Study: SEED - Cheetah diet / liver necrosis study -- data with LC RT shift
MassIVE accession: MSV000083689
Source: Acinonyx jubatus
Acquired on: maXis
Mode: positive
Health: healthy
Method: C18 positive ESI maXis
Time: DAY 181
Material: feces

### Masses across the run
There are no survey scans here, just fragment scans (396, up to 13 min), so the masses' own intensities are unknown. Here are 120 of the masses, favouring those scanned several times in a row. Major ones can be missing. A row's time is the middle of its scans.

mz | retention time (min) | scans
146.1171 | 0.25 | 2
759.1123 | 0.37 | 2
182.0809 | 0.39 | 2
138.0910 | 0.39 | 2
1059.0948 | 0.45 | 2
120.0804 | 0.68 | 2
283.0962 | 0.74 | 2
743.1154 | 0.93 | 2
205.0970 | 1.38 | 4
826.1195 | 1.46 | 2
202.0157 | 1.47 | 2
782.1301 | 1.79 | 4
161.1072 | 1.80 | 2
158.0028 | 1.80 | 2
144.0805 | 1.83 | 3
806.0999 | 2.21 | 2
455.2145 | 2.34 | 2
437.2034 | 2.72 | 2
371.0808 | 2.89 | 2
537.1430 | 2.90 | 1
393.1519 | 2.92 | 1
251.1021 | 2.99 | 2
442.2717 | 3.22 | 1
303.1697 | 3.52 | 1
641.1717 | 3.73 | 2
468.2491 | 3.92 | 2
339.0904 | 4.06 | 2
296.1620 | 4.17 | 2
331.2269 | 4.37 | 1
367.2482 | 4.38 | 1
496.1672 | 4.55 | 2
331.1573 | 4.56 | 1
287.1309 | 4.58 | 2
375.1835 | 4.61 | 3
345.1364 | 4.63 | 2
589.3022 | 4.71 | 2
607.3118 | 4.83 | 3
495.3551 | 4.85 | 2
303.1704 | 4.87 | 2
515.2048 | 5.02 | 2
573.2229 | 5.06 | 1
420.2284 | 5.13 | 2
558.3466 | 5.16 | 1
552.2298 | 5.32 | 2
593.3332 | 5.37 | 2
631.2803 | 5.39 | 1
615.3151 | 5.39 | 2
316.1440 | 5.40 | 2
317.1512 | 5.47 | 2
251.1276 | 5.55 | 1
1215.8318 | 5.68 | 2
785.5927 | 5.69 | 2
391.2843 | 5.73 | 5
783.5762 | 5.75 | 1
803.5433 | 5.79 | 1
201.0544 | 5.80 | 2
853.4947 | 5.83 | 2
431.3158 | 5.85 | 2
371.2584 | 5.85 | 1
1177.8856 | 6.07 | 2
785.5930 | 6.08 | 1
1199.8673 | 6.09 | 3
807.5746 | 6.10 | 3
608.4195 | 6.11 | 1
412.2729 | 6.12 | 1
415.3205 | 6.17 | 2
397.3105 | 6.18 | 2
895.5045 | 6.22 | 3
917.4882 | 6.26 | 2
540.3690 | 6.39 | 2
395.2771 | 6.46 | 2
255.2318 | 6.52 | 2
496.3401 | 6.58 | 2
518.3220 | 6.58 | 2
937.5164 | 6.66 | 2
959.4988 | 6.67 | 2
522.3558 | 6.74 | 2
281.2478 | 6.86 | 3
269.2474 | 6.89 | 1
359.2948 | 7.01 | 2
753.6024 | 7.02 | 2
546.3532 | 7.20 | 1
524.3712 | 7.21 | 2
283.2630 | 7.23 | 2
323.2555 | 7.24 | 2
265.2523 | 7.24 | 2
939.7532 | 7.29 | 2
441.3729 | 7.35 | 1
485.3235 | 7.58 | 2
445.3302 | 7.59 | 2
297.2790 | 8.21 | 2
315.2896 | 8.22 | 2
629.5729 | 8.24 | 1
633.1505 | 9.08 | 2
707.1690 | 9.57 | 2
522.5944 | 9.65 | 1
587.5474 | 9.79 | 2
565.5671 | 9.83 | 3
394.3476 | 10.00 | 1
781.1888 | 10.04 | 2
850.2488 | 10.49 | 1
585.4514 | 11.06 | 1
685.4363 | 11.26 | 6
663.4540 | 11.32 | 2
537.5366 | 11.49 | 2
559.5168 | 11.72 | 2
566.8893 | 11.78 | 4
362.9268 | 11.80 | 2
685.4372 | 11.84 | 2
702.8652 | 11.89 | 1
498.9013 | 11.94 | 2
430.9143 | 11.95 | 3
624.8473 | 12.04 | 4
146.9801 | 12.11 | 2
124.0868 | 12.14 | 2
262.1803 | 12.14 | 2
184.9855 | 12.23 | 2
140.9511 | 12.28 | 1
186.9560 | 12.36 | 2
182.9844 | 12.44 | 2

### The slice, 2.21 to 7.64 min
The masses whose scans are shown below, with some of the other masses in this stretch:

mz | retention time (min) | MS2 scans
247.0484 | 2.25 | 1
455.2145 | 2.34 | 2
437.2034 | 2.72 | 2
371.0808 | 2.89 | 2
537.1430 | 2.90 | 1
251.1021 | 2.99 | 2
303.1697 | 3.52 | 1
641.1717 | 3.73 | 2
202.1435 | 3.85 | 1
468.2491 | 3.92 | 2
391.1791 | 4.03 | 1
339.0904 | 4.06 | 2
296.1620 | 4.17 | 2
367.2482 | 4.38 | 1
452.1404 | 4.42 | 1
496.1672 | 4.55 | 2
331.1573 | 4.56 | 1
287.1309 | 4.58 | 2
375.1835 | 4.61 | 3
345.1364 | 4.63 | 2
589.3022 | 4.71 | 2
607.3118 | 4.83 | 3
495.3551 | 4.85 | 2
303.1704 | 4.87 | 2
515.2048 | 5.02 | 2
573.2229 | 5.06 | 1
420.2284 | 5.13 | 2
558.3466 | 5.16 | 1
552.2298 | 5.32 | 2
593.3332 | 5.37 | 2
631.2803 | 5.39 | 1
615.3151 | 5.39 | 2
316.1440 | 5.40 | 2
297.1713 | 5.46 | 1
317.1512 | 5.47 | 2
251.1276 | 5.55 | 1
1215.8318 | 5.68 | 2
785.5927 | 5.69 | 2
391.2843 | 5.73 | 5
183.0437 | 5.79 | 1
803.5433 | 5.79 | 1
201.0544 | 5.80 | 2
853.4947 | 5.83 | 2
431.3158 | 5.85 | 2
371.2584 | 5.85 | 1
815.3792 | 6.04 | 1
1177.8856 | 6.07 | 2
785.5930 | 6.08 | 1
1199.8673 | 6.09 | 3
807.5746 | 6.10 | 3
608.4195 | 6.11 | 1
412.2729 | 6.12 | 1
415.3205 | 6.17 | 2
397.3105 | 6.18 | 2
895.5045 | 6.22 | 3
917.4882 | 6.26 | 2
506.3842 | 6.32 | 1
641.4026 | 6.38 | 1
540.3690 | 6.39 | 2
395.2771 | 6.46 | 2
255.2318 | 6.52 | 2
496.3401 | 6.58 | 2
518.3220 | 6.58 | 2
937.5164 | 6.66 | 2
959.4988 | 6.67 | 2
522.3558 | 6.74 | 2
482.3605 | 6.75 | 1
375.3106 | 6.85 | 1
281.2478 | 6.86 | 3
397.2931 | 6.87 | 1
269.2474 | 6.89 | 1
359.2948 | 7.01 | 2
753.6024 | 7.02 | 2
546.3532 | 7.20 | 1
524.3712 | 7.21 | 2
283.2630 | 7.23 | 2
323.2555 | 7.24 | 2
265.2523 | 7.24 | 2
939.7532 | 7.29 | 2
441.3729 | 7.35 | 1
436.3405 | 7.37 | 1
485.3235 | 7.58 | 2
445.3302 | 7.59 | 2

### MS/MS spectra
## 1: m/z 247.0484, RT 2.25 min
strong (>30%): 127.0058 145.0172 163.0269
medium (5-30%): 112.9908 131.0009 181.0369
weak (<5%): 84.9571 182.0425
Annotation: Likely calcium adduct ion: CaC8H15O6+.

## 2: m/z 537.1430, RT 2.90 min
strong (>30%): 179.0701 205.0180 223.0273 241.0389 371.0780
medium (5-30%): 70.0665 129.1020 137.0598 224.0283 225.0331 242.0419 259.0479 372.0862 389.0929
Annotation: Low-mass fragments fit 137.0598 C8H9O2+, 129.1020 C6H13N2O+.

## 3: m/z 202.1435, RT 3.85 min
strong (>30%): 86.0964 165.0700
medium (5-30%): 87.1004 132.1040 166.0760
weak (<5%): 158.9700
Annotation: Ion C10H20NO3+, likely [M+H]+ of C10H19NO3; structure open. Class: Carboxylic acids and derivatives. A better scan would help confirm this.

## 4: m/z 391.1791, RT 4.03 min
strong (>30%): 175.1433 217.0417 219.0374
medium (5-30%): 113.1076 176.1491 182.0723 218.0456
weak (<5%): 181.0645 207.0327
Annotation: Peaks explained: 217.0417 C13H10ClO+, 175.1433 C8H19N2O2+. Ion C21H28ClN2O3+, likely [M+H]+ of C21H27ClN2O3; structure open.
Structure candidates for C21H27ClN2O3 [M+H]+, most likely first:
OCCOCCN1CCN(C(c2ccccc2)c2ccc(Cl)c(O)c2)CC1 (in silico), p=8%
OCCOCCN1CCN(C(c2ccc(Cl)cc2)c2cccc(O)c2)CC1 (in silico), p=8%
other, p=84%

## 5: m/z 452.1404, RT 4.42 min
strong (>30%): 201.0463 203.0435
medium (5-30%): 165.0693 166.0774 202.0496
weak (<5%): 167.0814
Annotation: Not annotated.

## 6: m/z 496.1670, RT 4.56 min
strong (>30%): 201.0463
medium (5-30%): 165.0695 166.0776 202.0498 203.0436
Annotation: Tentatively O=C(COCCN1CCN(C(c2ccccc2)c2ccc(Cl)cc2)CC1)NCCS(=O)(=O)O (C23H30ClN3O5S, [M+H]+).
Structure candidates for C23H30ClN3O5S [M+H]+, most likely first:
O=C(COCCN1CCN(C(c2ccccc2)c2ccc(Cl)cc2)CC1)NCCS(=O)(=O)O, p=56%
other, p=44%

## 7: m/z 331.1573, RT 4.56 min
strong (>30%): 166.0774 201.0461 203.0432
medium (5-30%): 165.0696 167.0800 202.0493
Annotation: Assigned product ions: 201.0461 C13H10Cl+, 165.0696 C13H9+. Likely 2-[4-[(4-chlorophenyl)-phenylmethyl]piperazin-1-yl]ethanol, OCCN1CCN(C(c2ccccc2)c2ccc(Cl)cc2)CC1 (C19H23ClN2O, [M+H]+). Class: Benzene and substituted derivatives.
Structure candidates for C19H23ClN2O [M+H]+, most likely first:
2-[4-[(4-chlorophenyl)-phenylmethyl]piperazin-1-yl]ethanol, OCCN1CCN(C(c2ccccc2)c2ccc(Cl)cc2)CC1, p=74%
other, p=26%

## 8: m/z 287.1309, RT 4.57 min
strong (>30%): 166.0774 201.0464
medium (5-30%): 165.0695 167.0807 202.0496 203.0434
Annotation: Fragment formulas: 201.0464 C13H10Cl+, 165.0695 C13H9+. Likely 1-[(4-Chlorophenyl)phenylmethyl]piperazine, Clc1ccc(C(c2ccccc2)N2CCNCC2)cc1 (C17H19ClN2, [M+H]+). Class: Benzene and substituted derivatives.
Structure candidates for C17H19ClN2 [M+H]+, most likely first:
1-[(4-Chlorophenyl)phenylmethyl]piperazine, Clc1ccc(C(c2ccccc2)N2CCNCC2)cc1, p=86%
other, p=14%

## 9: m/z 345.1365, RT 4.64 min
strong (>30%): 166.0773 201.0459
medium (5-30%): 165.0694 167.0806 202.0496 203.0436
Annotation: Likely De(carboxymethoxy) cetirizine acetic acid, O=C(O)CN1CCN(C(c2ccccc2)c2ccc(Cl)cc2)CC1 (C19H21ClN2O2, [M+H]+). Class: Benzene and substituted derivatives.
Structure candidates for C19H21ClN2O2 [M+H]+, most likely first:
De(carboxymethoxy) cetirizine acetic acid, O=C(O)CN1CCN(C(c2ccccc2)c2ccc(Cl)cc2)CC1, p=78%
other, p=22%

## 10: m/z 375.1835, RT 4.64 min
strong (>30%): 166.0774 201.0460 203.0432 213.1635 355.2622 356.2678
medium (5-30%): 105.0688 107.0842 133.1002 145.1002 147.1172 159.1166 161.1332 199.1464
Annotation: Low-mass fragments fit 159.1166 C12H15+, 147.1172 C11H15+.

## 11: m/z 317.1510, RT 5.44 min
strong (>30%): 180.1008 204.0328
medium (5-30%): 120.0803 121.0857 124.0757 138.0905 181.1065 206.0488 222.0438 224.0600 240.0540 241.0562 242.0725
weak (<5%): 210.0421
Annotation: Low-mass fragments fit 124.0757 C7H10NO+, 121.0857 C5H13O3+, 120.0803 C8H10N+.

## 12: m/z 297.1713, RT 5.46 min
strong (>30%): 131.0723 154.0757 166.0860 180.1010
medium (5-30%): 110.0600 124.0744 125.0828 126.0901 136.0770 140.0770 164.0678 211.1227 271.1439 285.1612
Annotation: Low-mass fragments fit 110.0600 C6H8NO+.

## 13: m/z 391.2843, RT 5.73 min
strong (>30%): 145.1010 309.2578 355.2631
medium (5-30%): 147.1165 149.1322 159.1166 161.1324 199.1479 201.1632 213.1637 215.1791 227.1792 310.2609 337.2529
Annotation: Peaks explained: 309.2578 C23H33+, 145.1010 C11H13+. 12-Ketolithocholic acid, C24H38O4, [M+H]+, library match (level 2). SMILES C12CCC(C(C)CCC(=O)O)C1(C)C(=O)CC1C2CCC2CC(O)CCC21C

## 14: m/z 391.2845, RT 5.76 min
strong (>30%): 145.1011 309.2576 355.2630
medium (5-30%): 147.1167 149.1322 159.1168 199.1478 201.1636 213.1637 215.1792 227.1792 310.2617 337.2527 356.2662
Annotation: Losses: H4O2 (two waters) to 355.2630. 12-Ketolithocholic acid, C24H38O4, [M+H]+, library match (level 2). SMILES CC(CCC(=O)O)C1CCC2C3CCC4CC(O)CCC4(C)C3CC(=O)C12C. (Lipids and lipid-like molecules / Steroids and steroid derivatives)

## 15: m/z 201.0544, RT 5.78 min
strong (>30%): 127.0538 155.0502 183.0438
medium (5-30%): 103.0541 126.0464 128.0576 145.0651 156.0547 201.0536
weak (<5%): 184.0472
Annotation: Peaks explained: 183.0438 C12H7O2+, 127.0538 C10H7+, 103.0541 C8H7+. Ion C12H9O3+, likely [M+H]+ of C12H8O3; structure open.

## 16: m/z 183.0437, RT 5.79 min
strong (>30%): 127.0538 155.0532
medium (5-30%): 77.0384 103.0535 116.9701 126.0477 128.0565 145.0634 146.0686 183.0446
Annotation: Comes out with scan 15, and the two masses fit one molecule, C12H8O3, as [M+H]+ there and [M+H-H2O]+ here. Going by this scan only: Likely calcium adduct ion: CaC6H11N2O2+.

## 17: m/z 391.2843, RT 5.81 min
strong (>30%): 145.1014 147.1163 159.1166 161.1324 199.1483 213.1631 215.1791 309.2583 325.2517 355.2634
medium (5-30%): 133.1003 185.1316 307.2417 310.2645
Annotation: Fragments: 309.2583 C23H33+, 213.1631 C16H21+, 147.1163 C11H15+, 145.1014 C11H13+. [M+H]+ of C24H38O4. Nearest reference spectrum 12-Ketolithocholic acid, CC(CCC(=O)O)C1CCC2C3CCC4CC(O)CCC4(C)C3CC(=O)C12C; the fit is partial, so an isomer is as likely.

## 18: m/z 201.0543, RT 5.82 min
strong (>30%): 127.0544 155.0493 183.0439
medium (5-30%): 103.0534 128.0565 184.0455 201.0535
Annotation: Assigned ions: 155.0493 C11H7O+, 127.0544 C10H7+. Ion formula probably C12H9O3+.

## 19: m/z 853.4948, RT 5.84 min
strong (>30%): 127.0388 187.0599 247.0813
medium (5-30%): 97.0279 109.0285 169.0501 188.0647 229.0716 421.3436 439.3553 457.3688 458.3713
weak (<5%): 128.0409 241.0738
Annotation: Fragments: 247.0813 C10H15O7+, 187.0599 C8H11O5+, 127.0388 C6H7O3+, 109.0285 C6H5O2+. Ion C45H73O15+, likely [M+H]+ of C45H72O15; structure open.

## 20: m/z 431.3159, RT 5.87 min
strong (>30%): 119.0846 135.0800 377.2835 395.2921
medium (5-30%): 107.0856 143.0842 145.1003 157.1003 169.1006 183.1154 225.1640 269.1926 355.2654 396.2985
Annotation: Assigned ions: 395.2921 C27H39O2+, 135.0800 C9H11O+, 119.0846 C9H11+. Ion formula C27H43O4+; adduct and structure open.

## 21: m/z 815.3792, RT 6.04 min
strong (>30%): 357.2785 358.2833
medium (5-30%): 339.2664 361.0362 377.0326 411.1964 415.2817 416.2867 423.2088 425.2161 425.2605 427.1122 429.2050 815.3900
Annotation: Ion formula probably C41H60NaO15+. A better scan would help confirm this.
Structure candidates for C41H60O15 [M+Na]+, most likely first:
Betavulgaroside II, CC1(C)CCC2(C(=O)O)CCC3(C)C(=CCC4C5(C)CCC(OC6OC(C(=O)O)C7OC(O)(C(=O)O)C(OCC(=O)O)OC7C6O)C(C)(C)C5CCC43C)C2C1, p=12%
other, p=88%

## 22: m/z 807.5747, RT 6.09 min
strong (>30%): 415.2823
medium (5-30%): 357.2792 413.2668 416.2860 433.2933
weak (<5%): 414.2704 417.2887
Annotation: Ion formula C48H80NaO8+; adduct and structure open. Class: Steroids and steroid derivatives.

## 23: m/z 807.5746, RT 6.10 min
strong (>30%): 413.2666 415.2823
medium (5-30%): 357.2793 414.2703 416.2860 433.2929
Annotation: Ion formula C48H80NaO8+; adduct and structure open. Class: Steroids and steroid derivatives.

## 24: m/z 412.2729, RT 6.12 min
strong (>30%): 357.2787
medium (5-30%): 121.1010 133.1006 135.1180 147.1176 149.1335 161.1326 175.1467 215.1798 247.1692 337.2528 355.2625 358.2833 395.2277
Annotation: Low-mass fragments fit 161.1326 C12H17+, 133.1006 C10H13+, 121.1010 C9H13+.

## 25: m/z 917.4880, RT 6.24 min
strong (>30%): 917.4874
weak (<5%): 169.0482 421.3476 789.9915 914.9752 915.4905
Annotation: Ion formula probably C47H74NaO16+. A better scan would help confirm this.

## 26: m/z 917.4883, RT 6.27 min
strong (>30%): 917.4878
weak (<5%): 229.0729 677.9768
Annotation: Ion formula probably C47H74NaO16+. A better scan would help confirm this.

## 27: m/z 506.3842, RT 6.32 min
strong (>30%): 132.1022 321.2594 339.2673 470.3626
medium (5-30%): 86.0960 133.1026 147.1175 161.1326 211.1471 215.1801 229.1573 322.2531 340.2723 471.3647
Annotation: Assigned ions: 470.3626 C30H48NO3+, 211.1471 C16H19+, 161.1326 C12H17+, 147.1175 C11H15+, 132.1022 C6H14NO2+, 86.0960 C5H12N+. [M+H]+ of C30H51NO5; probably leucinodeoxycholic acid, CC(C)CC(NC(=O)CCC(C)C1CCC2C3CCC4CC(O)CCC4(C)C3CC(O)C12C)C(=O)O or a near isomer.

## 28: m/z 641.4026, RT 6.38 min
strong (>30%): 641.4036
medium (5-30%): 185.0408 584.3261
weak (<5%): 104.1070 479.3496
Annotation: Ion C36H58NaO8+, likely [M+Na]+ of C36H58O8; structure open.

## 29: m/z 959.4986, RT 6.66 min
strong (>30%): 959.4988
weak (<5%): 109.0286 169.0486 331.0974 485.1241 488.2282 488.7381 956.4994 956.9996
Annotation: Ion C49H76NaO17+, likely [M+Na]+ of C49H76O17; structure open. This ion alone may not settle the call.

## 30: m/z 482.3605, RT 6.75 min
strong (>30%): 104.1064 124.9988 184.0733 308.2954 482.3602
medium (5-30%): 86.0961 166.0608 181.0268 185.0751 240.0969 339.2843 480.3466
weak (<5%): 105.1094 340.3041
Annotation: A weak lead: LPC O-16:0, C24H52NO6P, [M+H]+. A better scan would help confirm this.

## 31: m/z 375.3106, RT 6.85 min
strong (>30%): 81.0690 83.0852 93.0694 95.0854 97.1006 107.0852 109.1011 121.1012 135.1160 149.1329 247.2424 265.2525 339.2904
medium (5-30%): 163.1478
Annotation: Fragment formulas: 265.2525 C18H33O+, 247.2424 C18H31+, 135.1160 C10H15+, 121.1012 C9H13+, 97.1006 C7H13+, 95.0854 C7H11+. Likely the lipid MG 18:0;O (C21H42O5, [M+H]+).

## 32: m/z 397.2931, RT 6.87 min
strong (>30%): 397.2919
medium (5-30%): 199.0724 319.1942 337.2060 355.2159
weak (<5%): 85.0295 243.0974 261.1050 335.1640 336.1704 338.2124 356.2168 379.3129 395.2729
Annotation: Appears at about the same time as scan 31, and the two masses fit one molecule, C21H42O5, as [M+H]+ there and [M+Na]+ here. So this ion is probably C21H42NaO5+.

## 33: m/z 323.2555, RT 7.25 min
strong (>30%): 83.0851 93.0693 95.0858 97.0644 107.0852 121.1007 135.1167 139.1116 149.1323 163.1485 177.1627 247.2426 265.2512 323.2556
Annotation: Fragments: 247.2426 C18H31+, 149.1323 C11H17+, 135.1167 C10H15+, 121.1007 C9H13+. Ion formula probably C18H36NaO3+.
Structure candidates for C18H36O3 [M+Na]+, most likely first:
18-hydroxyoctadecanoic acid, O=C(O)CCCCCCCCCCCCCCCCCO, p=24%
10(S)-Hydroxyoctadecanoic acid, CCCCCCCCC(O)CCCCCCCCC(=O)O, p=11%
9-hydroxy-octadecanoate, CCCCCCCCCC(O)CCCCCCCC(=O)O, p=4%
11-Hydroxystearic acid, CCCCCCCC(O)CCCCCCCCCC(=O)O, p=4%
other, p=57%

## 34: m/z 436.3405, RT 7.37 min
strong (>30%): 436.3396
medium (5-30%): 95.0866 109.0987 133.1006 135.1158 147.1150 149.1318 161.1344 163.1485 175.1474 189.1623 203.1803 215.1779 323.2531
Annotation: Ion C24H47NNaO4+, likely [M+Na]+ of C24H47NO4; structure open. Class: Carboxylic acids and derivatives. This ion alone may not settle the call.

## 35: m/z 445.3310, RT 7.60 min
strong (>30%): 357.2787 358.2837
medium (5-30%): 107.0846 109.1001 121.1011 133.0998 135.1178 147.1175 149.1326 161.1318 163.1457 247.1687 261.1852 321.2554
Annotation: Low-mass fragments fit 161.1318 C12H17+, 149.1326 C11H17+, 121.1011 C9H13+.

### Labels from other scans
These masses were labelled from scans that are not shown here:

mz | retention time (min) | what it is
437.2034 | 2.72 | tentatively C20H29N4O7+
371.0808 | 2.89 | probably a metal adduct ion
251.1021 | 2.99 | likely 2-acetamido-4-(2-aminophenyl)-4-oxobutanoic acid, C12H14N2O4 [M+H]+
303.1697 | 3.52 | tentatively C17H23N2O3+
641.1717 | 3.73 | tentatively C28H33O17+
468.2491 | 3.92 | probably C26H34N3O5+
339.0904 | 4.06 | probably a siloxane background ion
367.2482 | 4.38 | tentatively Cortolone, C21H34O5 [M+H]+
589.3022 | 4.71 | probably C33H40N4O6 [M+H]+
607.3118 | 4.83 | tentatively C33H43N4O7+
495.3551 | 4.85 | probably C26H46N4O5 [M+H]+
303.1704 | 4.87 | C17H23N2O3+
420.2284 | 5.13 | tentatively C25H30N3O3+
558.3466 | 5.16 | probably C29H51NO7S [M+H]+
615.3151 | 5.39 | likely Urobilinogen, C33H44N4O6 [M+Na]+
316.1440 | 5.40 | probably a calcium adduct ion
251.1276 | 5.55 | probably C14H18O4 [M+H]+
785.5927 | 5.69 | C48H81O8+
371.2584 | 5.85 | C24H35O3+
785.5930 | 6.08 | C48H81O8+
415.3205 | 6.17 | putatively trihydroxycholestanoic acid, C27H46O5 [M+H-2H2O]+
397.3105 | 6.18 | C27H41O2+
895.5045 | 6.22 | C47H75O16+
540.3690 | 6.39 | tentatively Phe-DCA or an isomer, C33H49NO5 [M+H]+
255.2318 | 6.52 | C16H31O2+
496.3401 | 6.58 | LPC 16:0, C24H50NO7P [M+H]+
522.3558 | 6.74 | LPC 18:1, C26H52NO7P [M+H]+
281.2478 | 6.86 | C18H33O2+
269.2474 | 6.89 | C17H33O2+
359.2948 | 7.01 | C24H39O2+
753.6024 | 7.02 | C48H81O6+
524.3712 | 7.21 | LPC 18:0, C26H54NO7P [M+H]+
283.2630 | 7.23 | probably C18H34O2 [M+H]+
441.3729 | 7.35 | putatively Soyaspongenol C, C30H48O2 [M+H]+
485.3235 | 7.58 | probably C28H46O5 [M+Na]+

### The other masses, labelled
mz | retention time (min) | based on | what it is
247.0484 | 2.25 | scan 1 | probably a calcium adduct ion
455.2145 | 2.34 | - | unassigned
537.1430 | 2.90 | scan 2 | unassigned
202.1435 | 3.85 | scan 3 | probably C10H19NO3 [M+H]+
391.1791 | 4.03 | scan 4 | probably C21H27ClN2O3 [M+H]+
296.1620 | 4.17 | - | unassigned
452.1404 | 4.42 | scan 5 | unassigned
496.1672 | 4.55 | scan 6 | tentatively O=C(COCCN1CCN(C(c2ccccc2)c2ccc(Cl)cc2)CC1)NCCS(=O)(=O)O, C23H30ClN3O5S [M+H]+
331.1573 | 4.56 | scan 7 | likely 2-[4-[(4-chlorophenyl)-phenylmethyl]piperazin-1-yl]ethanol, C19H23ClN2O [M+H]+
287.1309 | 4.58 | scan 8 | likely 1-[(4-Chlorophenyl)phenylmethyl]piperazine, C17H19ClN2 [M+H]+
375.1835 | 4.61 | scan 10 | unassigned
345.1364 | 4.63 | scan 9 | likely De(carboxymethoxy) cetirizine acetic acid, C19H21ClN2O2 [M+H]+
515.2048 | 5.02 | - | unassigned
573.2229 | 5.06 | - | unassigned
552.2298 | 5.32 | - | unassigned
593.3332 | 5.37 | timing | probably [M+H]+ of the molecule that gives 615.3151 (likely Urobilinogen)
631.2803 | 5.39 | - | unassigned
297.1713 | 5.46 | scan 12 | unassigned
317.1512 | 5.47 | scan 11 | unassigned
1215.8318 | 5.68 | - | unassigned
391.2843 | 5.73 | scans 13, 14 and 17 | putatively 12-Ketolithocholic acid, C24H38O4 [M+H]+
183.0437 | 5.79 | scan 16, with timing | probably [M+H-H2O]+ of the molecule that gives 201.0544 (C12H8O3)
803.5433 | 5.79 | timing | probably [2M+Na]+ of the molecule that gives 391.2843 (putatively 12-Ketolithocholic acid)
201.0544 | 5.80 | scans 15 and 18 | probably C12H8O3 [M+H]+
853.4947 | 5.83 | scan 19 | probably C45H72O15 [M+H]+
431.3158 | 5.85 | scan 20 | C27H43O4+
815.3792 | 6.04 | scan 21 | tentatively C41H60NaO15+
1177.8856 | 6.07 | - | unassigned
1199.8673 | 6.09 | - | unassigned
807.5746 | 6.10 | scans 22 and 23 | C48H80NaO8+
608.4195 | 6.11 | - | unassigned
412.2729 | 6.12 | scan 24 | unassigned
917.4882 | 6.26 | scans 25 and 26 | tentatively C47H74NaO16+
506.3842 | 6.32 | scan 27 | likely leucinodeoxycholic acid or an isomer, C30H51NO5 [M+H]+
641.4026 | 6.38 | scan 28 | probably C36H58O8 [M+Na]+
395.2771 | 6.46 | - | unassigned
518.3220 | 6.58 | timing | probably [M+Na]+ of the molecule that gives 496.3401 (LPC 16:0)
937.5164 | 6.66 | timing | probably [M+H]+ of the molecule that gives 959.4988 (C49H76O17)
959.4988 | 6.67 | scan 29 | probably C49H76O17 [M+Na]+
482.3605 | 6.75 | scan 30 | tentatively LPC O-16:0, C24H52NO6P [M+H]+
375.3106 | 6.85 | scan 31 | likely MG 18:0;O, C21H42O5 [M+H]+
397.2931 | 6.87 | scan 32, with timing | probably [M+Na]+ of the molecule that gives 375.3106 (likely MG 18:0;O)
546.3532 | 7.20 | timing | probably [M+Na]+ of the molecule that gives 524.3712 (LPC 18:0)
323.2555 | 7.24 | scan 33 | tentatively C18H36NaO3+
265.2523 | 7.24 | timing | probably [M+H-H2O]+ of the molecule that gives 283.2630 (C18H34O2)
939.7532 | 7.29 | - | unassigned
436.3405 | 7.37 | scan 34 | probably C24H47NO4 [M+Na]+
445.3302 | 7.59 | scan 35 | unassigned

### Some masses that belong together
- At 5.39 min, 2 masses probably come from one molecule, likely Urobilinogen (C33H44N4O6): 615.3151 [M+Na]+ and 593.3332 [M+H]+.
- At 5.73 min, 2 masses probably come from one molecule, putatively 12-Ketolithocholic acid (C24H38O4): 391.2843 [M+H]+ and 803.5433 [2M+Na]+.
- At 5.80 min, 2 masses probably come from one molecule, C12H8O3: 201.0544 [M+H]+ and 183.0437 [M+H-H2O]+.
- At 6.58 min, 2 masses probably come from one molecule, LPC 16:0 (C24H50NO7P): 496.3401 [M+H]+ and 518.3220 [M+Na]+.
- At 6.67 min, 2 masses probably come from one molecule, C49H76O17: 959.4988 [M+Na]+ and 937.5164 [M+H]+.
- At 6.85 min, 2 masses probably come from one molecule, likely MG 18:0;O (C21H42O5): 375.3106 [M+H]+ and 397.2931 [M+Na]+.
- At 7.21 min, 2 masses probably come from one molecule, LPC 18:0 (C26H54NO7P): 524.3712 [M+H]+ and 546.3532 [M+Na]+.
- At 7.23 min, 2 masses probably come from one molecule, C18H34O2: 283.2630 [M+H]+ and 265.2523 [M+H-H2O]+.